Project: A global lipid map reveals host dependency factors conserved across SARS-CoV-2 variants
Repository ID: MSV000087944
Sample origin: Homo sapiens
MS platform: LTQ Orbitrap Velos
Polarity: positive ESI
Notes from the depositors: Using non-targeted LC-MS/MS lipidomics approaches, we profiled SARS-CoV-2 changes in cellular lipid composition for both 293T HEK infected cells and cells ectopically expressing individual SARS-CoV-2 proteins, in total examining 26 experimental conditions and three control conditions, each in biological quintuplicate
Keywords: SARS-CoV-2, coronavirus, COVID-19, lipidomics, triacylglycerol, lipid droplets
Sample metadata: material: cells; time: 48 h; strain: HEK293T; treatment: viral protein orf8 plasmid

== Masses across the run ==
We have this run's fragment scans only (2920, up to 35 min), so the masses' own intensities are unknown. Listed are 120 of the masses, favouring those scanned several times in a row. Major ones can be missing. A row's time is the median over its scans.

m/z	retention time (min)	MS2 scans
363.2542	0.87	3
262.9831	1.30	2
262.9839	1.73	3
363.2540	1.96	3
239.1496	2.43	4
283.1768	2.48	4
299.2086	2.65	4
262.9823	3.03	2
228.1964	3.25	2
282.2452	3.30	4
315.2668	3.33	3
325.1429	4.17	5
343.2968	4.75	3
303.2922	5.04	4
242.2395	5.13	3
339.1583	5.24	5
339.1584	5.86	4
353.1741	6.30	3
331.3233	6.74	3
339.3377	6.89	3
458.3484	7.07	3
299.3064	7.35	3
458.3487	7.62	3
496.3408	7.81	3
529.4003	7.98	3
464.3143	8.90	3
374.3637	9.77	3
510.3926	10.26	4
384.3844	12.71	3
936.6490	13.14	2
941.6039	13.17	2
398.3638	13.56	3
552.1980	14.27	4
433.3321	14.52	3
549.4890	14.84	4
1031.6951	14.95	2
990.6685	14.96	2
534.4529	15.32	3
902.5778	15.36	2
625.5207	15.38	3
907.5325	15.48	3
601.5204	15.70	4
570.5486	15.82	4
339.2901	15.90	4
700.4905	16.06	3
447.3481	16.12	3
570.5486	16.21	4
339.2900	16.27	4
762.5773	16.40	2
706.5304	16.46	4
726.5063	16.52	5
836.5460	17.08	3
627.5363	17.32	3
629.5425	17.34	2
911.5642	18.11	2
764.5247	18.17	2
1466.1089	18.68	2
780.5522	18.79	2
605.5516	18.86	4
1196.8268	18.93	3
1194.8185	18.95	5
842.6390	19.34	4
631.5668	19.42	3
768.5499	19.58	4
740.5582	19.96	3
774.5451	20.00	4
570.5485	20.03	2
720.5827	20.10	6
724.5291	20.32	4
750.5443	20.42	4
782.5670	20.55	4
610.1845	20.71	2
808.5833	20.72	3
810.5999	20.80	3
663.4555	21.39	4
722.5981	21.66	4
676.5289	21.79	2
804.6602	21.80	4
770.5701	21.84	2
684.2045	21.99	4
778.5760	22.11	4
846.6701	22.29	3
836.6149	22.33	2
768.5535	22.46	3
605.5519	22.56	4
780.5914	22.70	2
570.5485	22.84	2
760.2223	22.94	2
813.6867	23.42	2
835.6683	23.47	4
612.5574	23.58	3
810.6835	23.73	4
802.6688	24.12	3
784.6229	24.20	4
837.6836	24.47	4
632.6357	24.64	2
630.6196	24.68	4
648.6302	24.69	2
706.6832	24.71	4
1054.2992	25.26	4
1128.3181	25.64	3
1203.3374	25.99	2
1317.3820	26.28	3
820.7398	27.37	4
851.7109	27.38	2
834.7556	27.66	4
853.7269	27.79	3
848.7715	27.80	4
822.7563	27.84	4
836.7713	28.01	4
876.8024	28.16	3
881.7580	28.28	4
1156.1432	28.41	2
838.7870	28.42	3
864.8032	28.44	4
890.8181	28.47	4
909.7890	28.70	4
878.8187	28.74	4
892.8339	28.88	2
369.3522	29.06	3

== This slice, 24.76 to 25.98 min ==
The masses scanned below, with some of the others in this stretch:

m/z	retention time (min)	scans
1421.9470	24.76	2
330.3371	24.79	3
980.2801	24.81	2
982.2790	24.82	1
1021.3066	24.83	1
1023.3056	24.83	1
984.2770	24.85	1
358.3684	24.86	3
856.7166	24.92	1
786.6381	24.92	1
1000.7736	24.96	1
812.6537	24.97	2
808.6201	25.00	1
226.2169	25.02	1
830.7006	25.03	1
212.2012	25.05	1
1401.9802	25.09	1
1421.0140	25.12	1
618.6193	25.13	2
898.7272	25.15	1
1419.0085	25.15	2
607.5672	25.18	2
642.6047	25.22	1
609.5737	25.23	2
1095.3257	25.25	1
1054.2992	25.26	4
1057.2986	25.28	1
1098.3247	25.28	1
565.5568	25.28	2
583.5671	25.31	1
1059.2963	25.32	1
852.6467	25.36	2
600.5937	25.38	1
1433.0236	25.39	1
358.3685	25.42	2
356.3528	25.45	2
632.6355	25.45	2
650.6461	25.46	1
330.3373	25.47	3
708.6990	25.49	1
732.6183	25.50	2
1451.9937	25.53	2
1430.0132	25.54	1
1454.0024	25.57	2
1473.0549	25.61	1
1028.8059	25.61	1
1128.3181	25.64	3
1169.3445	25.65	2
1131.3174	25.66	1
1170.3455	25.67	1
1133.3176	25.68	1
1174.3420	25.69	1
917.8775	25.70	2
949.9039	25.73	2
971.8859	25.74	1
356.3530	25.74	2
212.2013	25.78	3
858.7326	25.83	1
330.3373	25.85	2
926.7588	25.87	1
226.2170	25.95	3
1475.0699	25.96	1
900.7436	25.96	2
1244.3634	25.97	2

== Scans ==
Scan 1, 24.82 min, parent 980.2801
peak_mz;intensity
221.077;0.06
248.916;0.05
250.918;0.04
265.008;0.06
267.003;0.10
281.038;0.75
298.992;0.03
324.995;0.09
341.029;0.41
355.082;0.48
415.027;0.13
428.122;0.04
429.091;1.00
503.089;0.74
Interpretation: Reads as siloxane background ion. A better scan would help confirm this.

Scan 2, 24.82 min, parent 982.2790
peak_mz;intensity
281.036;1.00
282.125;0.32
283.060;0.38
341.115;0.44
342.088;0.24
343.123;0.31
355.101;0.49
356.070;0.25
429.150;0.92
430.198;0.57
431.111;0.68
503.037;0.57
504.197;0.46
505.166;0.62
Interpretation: Reads as siloxane background ion. A better scan would help confirm this.

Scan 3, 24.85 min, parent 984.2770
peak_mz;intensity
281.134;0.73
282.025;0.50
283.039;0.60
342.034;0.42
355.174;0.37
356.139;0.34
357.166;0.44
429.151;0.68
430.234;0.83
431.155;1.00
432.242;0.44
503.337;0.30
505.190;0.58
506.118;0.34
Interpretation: Reads as siloxane background ion. A better scan would help confirm this.

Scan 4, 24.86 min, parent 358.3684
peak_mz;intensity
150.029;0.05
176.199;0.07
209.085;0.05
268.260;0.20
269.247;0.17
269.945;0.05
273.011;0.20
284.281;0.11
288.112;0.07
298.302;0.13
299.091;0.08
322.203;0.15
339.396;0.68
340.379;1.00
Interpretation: Tentative composition C22H48NO2+. Some main peaks are unassigned, so the spectrum may be mixed.

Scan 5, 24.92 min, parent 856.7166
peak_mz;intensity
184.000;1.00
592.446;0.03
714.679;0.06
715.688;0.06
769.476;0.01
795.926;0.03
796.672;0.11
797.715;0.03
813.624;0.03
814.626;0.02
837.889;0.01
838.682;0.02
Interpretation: A weak lead: PE 45:0, C50H100NO8P, [M+H-H2O]+.

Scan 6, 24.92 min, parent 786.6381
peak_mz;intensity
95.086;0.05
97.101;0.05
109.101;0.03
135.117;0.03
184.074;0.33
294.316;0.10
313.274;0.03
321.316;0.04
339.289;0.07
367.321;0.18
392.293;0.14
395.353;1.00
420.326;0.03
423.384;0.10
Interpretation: Assigned ions: 395.353 C25H47O3+, 367.321 C23H43O3+, 184.074 C5H15NO4P+. A weak lead: PE O-40:2, C45H88NO7P, [M+H]+.

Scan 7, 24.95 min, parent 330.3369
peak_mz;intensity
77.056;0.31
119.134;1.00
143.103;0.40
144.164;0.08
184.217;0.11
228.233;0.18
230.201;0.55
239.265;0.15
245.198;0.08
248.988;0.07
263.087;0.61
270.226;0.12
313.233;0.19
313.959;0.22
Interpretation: Tentative composition C20H44NO2+. Some main peaks are unassigned, so the spectrum may be mixed.

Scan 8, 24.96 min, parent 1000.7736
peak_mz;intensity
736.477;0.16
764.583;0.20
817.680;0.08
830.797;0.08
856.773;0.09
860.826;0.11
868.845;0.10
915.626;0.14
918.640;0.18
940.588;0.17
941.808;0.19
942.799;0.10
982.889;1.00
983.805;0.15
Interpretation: Tentative composition C60H107NO8P+. A better scan would help confirm this.

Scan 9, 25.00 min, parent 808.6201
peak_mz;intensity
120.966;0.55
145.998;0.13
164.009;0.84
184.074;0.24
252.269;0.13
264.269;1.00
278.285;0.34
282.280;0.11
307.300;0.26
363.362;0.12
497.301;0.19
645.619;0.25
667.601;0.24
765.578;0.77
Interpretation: Elutes with scan 6, and together they fit one molecule, C45H88NO7P, as [M+H]+ there and [M+Na]+ here. Without that clue: Neutral losses: C2H8NO4P to 667.601. Tentative composition C47H87NO7P+. A better scan would help confirm this.

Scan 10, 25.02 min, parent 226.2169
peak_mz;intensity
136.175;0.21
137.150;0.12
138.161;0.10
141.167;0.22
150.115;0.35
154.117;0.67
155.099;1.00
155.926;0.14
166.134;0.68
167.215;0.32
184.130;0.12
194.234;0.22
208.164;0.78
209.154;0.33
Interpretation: Tentative composition C14H28NO+. A better scan would help confirm this. Some main peaks are unassigned, so the spectrum may be mixed.

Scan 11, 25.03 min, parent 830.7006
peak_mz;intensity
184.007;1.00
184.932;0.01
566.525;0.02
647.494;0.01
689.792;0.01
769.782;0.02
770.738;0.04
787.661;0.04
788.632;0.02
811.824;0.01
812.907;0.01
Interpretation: Tentative composition C48H97NO7P+. A better scan would help confirm this.

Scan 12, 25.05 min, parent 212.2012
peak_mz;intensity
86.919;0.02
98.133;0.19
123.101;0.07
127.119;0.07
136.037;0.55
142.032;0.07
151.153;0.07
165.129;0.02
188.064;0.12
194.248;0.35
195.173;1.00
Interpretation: Tentative composition C13H26NO+. Some main peaks are unassigned, so the spectrum may be mixed.

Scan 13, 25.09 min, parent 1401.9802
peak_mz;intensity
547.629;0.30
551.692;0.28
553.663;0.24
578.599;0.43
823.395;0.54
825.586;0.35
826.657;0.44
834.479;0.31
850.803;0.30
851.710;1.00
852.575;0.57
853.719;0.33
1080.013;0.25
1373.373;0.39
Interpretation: Tentative composition C77H143O17P2+. This ion alone may not settle the call. Some main peaks are unassigned, so the spectrum may be mixed.

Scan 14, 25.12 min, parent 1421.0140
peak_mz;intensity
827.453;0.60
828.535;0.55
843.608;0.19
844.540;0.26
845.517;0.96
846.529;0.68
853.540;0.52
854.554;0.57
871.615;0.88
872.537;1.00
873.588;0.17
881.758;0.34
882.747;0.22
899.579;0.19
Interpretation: Tentative composition C77H146NO17P2+. What was isolated is the M+2 isotope of that ion.

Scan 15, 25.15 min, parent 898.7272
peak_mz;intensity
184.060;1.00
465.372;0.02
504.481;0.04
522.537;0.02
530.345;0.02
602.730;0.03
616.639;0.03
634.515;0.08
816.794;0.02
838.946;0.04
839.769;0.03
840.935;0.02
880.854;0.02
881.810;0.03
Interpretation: Tentative composition C52H101NO8P+.

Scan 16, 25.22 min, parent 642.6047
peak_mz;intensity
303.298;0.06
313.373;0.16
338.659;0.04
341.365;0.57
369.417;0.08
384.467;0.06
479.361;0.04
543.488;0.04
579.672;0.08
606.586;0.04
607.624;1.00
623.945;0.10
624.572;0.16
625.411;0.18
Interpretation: Tentative composition C39H80NO5+. Some main peaks are unassigned, so the spectrum may be mixed.

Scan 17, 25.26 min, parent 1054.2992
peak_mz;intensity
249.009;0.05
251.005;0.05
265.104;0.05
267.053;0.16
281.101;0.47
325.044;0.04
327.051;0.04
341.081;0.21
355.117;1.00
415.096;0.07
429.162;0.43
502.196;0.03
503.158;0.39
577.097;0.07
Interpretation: Reads as siloxane background ion. A better scan would help confirm this.

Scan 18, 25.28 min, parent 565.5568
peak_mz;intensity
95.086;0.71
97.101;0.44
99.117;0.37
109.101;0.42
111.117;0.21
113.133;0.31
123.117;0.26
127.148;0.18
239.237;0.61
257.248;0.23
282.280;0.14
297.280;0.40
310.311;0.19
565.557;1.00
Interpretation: Tentative composition C37H73O3+. This ion alone may not settle the call.

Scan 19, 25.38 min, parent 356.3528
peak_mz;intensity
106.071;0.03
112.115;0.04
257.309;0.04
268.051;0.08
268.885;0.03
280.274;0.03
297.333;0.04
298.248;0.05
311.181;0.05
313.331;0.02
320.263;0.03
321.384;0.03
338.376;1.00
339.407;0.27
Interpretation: The ion is C22H46NO2+. Some main peaks are unassigned, so the spectrum may be mixed.

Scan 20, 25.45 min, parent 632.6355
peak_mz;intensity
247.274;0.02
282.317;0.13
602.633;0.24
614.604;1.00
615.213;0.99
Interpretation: Tentative composition C42H82NO2+. A better scan would help confirm this.

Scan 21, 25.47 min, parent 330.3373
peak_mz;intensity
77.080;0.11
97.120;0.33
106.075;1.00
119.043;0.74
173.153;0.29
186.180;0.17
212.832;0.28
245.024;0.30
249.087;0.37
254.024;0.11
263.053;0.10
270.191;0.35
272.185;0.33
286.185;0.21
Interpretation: Tentative composition C20H44NO2+. Some main peaks are unassigned, so the spectrum may be mixed.

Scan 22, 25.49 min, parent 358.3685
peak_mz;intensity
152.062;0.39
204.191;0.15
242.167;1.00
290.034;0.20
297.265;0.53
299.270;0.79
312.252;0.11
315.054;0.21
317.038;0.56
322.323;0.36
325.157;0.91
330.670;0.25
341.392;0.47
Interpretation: Tentative composition C22H48NO2+.

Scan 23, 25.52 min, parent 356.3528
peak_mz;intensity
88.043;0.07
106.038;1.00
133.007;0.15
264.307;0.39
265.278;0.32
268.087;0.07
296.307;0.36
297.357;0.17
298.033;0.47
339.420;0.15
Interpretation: The ion is C22H46NO2+.

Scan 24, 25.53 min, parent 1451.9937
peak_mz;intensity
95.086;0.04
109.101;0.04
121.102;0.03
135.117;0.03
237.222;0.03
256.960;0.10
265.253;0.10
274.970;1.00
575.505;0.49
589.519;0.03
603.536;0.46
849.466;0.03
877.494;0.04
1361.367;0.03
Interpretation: C79H146NaO17P2+; most likely C79H146O17P2 as [M+Na]+. No structure assigned.

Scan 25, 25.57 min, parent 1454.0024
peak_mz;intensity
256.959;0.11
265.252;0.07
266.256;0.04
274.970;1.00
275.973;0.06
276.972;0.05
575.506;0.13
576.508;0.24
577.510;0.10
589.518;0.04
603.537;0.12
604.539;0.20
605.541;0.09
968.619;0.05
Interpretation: A weak lead: CL 70:4, C79H146O17P2, [M+Na]+. What was isolated is the M+2 isotope of that ion.

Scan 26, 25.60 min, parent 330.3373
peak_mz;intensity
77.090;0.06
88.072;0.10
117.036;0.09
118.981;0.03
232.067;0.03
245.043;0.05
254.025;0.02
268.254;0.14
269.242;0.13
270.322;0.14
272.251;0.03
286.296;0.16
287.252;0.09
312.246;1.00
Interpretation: Tentative composition C20H44NO2+. Some main peaks are unassigned, so the spectrum may be mixed.

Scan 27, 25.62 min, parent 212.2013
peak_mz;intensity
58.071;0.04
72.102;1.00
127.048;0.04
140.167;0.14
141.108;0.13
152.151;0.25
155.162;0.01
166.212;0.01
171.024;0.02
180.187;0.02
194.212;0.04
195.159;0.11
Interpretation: Tentative composition C13H26NO+. Some main peaks are unassigned, so the spectrum may be mixed.

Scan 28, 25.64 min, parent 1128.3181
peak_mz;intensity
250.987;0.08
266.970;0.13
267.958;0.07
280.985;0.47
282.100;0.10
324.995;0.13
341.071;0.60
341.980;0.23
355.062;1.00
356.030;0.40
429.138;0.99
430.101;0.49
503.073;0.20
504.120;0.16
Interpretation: Reads as siloxane background ion. A better scan would help confirm this.

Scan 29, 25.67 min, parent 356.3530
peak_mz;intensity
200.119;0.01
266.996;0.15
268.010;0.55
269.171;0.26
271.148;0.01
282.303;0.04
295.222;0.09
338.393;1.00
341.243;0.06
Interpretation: The ion is C22H46NO2+. Some main peaks are unassigned, so the spectrum may be mixed.

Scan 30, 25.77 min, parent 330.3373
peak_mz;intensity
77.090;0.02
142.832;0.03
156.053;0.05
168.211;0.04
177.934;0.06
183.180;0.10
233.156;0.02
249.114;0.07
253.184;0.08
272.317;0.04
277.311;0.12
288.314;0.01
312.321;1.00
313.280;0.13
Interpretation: Tentative composition C20H44NO2+. Some main peaks are unassigned, so the spectrum may be mixed.

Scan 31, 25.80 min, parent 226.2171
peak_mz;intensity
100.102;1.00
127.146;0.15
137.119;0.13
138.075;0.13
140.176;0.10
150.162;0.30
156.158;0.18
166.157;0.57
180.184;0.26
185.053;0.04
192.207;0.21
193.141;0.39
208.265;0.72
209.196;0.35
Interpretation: Tentative composition C14H28NO+. A better scan would help confirm this. Some main peaks are unassigned, so the spectrum may be mixed.

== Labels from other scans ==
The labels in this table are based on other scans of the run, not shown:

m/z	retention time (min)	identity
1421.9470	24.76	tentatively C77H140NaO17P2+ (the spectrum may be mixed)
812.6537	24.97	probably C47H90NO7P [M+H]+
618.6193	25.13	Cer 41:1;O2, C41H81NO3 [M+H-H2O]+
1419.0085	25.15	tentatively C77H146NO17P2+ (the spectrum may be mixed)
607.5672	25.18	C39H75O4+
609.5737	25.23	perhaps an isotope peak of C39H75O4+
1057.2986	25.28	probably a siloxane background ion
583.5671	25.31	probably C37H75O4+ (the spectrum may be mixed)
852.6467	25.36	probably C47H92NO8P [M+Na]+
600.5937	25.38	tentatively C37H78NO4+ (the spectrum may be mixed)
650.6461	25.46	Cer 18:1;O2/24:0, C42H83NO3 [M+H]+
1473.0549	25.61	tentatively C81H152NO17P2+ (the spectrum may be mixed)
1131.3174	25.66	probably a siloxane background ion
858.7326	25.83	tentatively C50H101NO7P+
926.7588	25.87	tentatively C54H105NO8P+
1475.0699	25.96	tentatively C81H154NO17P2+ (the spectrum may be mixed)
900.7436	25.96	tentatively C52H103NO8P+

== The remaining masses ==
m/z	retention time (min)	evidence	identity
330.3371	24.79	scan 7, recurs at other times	tentatively C20H44NO2+ (the spectrum may be mixed) (perhaps background, or a peak's tail)
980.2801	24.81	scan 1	probably a siloxane background ion
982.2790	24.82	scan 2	probably a siloxane background ion
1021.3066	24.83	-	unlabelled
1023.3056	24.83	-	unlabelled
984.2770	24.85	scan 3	probably a siloxane background ion
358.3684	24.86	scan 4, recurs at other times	tentatively C22H48NO2+ (the spectrum may be mixed) (perhaps background, or a peak's tail)
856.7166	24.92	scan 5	tentatively PE 45:0, C50H100NO8P [M+H-H2O]+
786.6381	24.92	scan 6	tentatively PE O-40:2, C45H88NO7P [M+H]+
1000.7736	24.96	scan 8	tentatively C60H107NO8P+
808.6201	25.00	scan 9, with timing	tentatively C47H87NO7P+, though it may just be [M+Na]+ of the molecule that gives 786.6381 (tentatively PE O-40:2)
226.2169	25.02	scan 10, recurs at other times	tentatively C14H28NO+ (the spectrum may be mixed) (perhaps background, or a peak's tail)
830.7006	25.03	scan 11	tentatively C48H97NO7P+
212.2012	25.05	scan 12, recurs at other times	tentatively C13H26NO+ (the spectrum may be mixed) (perhaps background, or a peak's tail)
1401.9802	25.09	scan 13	tentatively C77H143O17P2+ (the spectrum may be mixed)
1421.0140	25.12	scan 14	perhaps an isotope peak of C77H146NO17P2+
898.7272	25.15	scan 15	tentatively C52H101NO8P+
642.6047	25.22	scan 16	tentatively C39H80NO5+ (the spectrum may be mixed)
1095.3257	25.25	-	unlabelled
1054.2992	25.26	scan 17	probably a siloxane background ion
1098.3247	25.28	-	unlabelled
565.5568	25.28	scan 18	tentatively C37H73O3+
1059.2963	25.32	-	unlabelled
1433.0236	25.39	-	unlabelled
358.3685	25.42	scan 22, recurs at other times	tentatively C22H48NO2+ (perhaps background, or a peak's tail)
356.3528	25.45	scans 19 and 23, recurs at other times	probably C22H46NO2+ (the spectrum may be mixed) (perhaps background, or a peak's tail)
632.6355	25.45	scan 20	tentatively C42H82NO2+
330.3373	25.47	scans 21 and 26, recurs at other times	tentatively C20H44NO2+ (the spectrum may be mixed) (perhaps background, or a peak's tail)
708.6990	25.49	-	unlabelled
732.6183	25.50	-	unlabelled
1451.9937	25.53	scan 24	probably C79H146O17P2 [M+Na]+
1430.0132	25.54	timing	probably [M+H]+ of the molecule that gives 1451.9937 (C79H146O17P2)
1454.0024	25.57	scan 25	perhaps an isotope peak of C79H146NaO17P2+
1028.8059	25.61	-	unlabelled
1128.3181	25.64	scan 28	probably a siloxane background ion
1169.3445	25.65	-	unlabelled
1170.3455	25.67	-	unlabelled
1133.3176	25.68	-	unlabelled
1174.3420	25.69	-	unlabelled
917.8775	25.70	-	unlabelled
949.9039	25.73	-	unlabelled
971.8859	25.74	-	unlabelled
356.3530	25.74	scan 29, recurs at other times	probably C22H46NO2+ (the spectrum may be mixed) (perhaps background, or a peak's tail)
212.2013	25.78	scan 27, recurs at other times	tentatively C13H26NO+ (the spectrum may be mixed) (perhaps background, or a peak's tail)
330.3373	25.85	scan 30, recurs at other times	tentatively C20H44NO2+ (the spectrum may be mixed) (perhaps background, or a peak's tail)
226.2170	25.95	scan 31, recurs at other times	tentatively C14H28NO+ (the spectrum may be mixed) (perhaps background, or a peak's tail)
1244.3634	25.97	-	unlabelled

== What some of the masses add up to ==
- At 25.53 min, 2 masses probably come from one molecule, C79H146O17P2: 1451.9937 [M+Na]+ and 1430.0132 [M+H]+.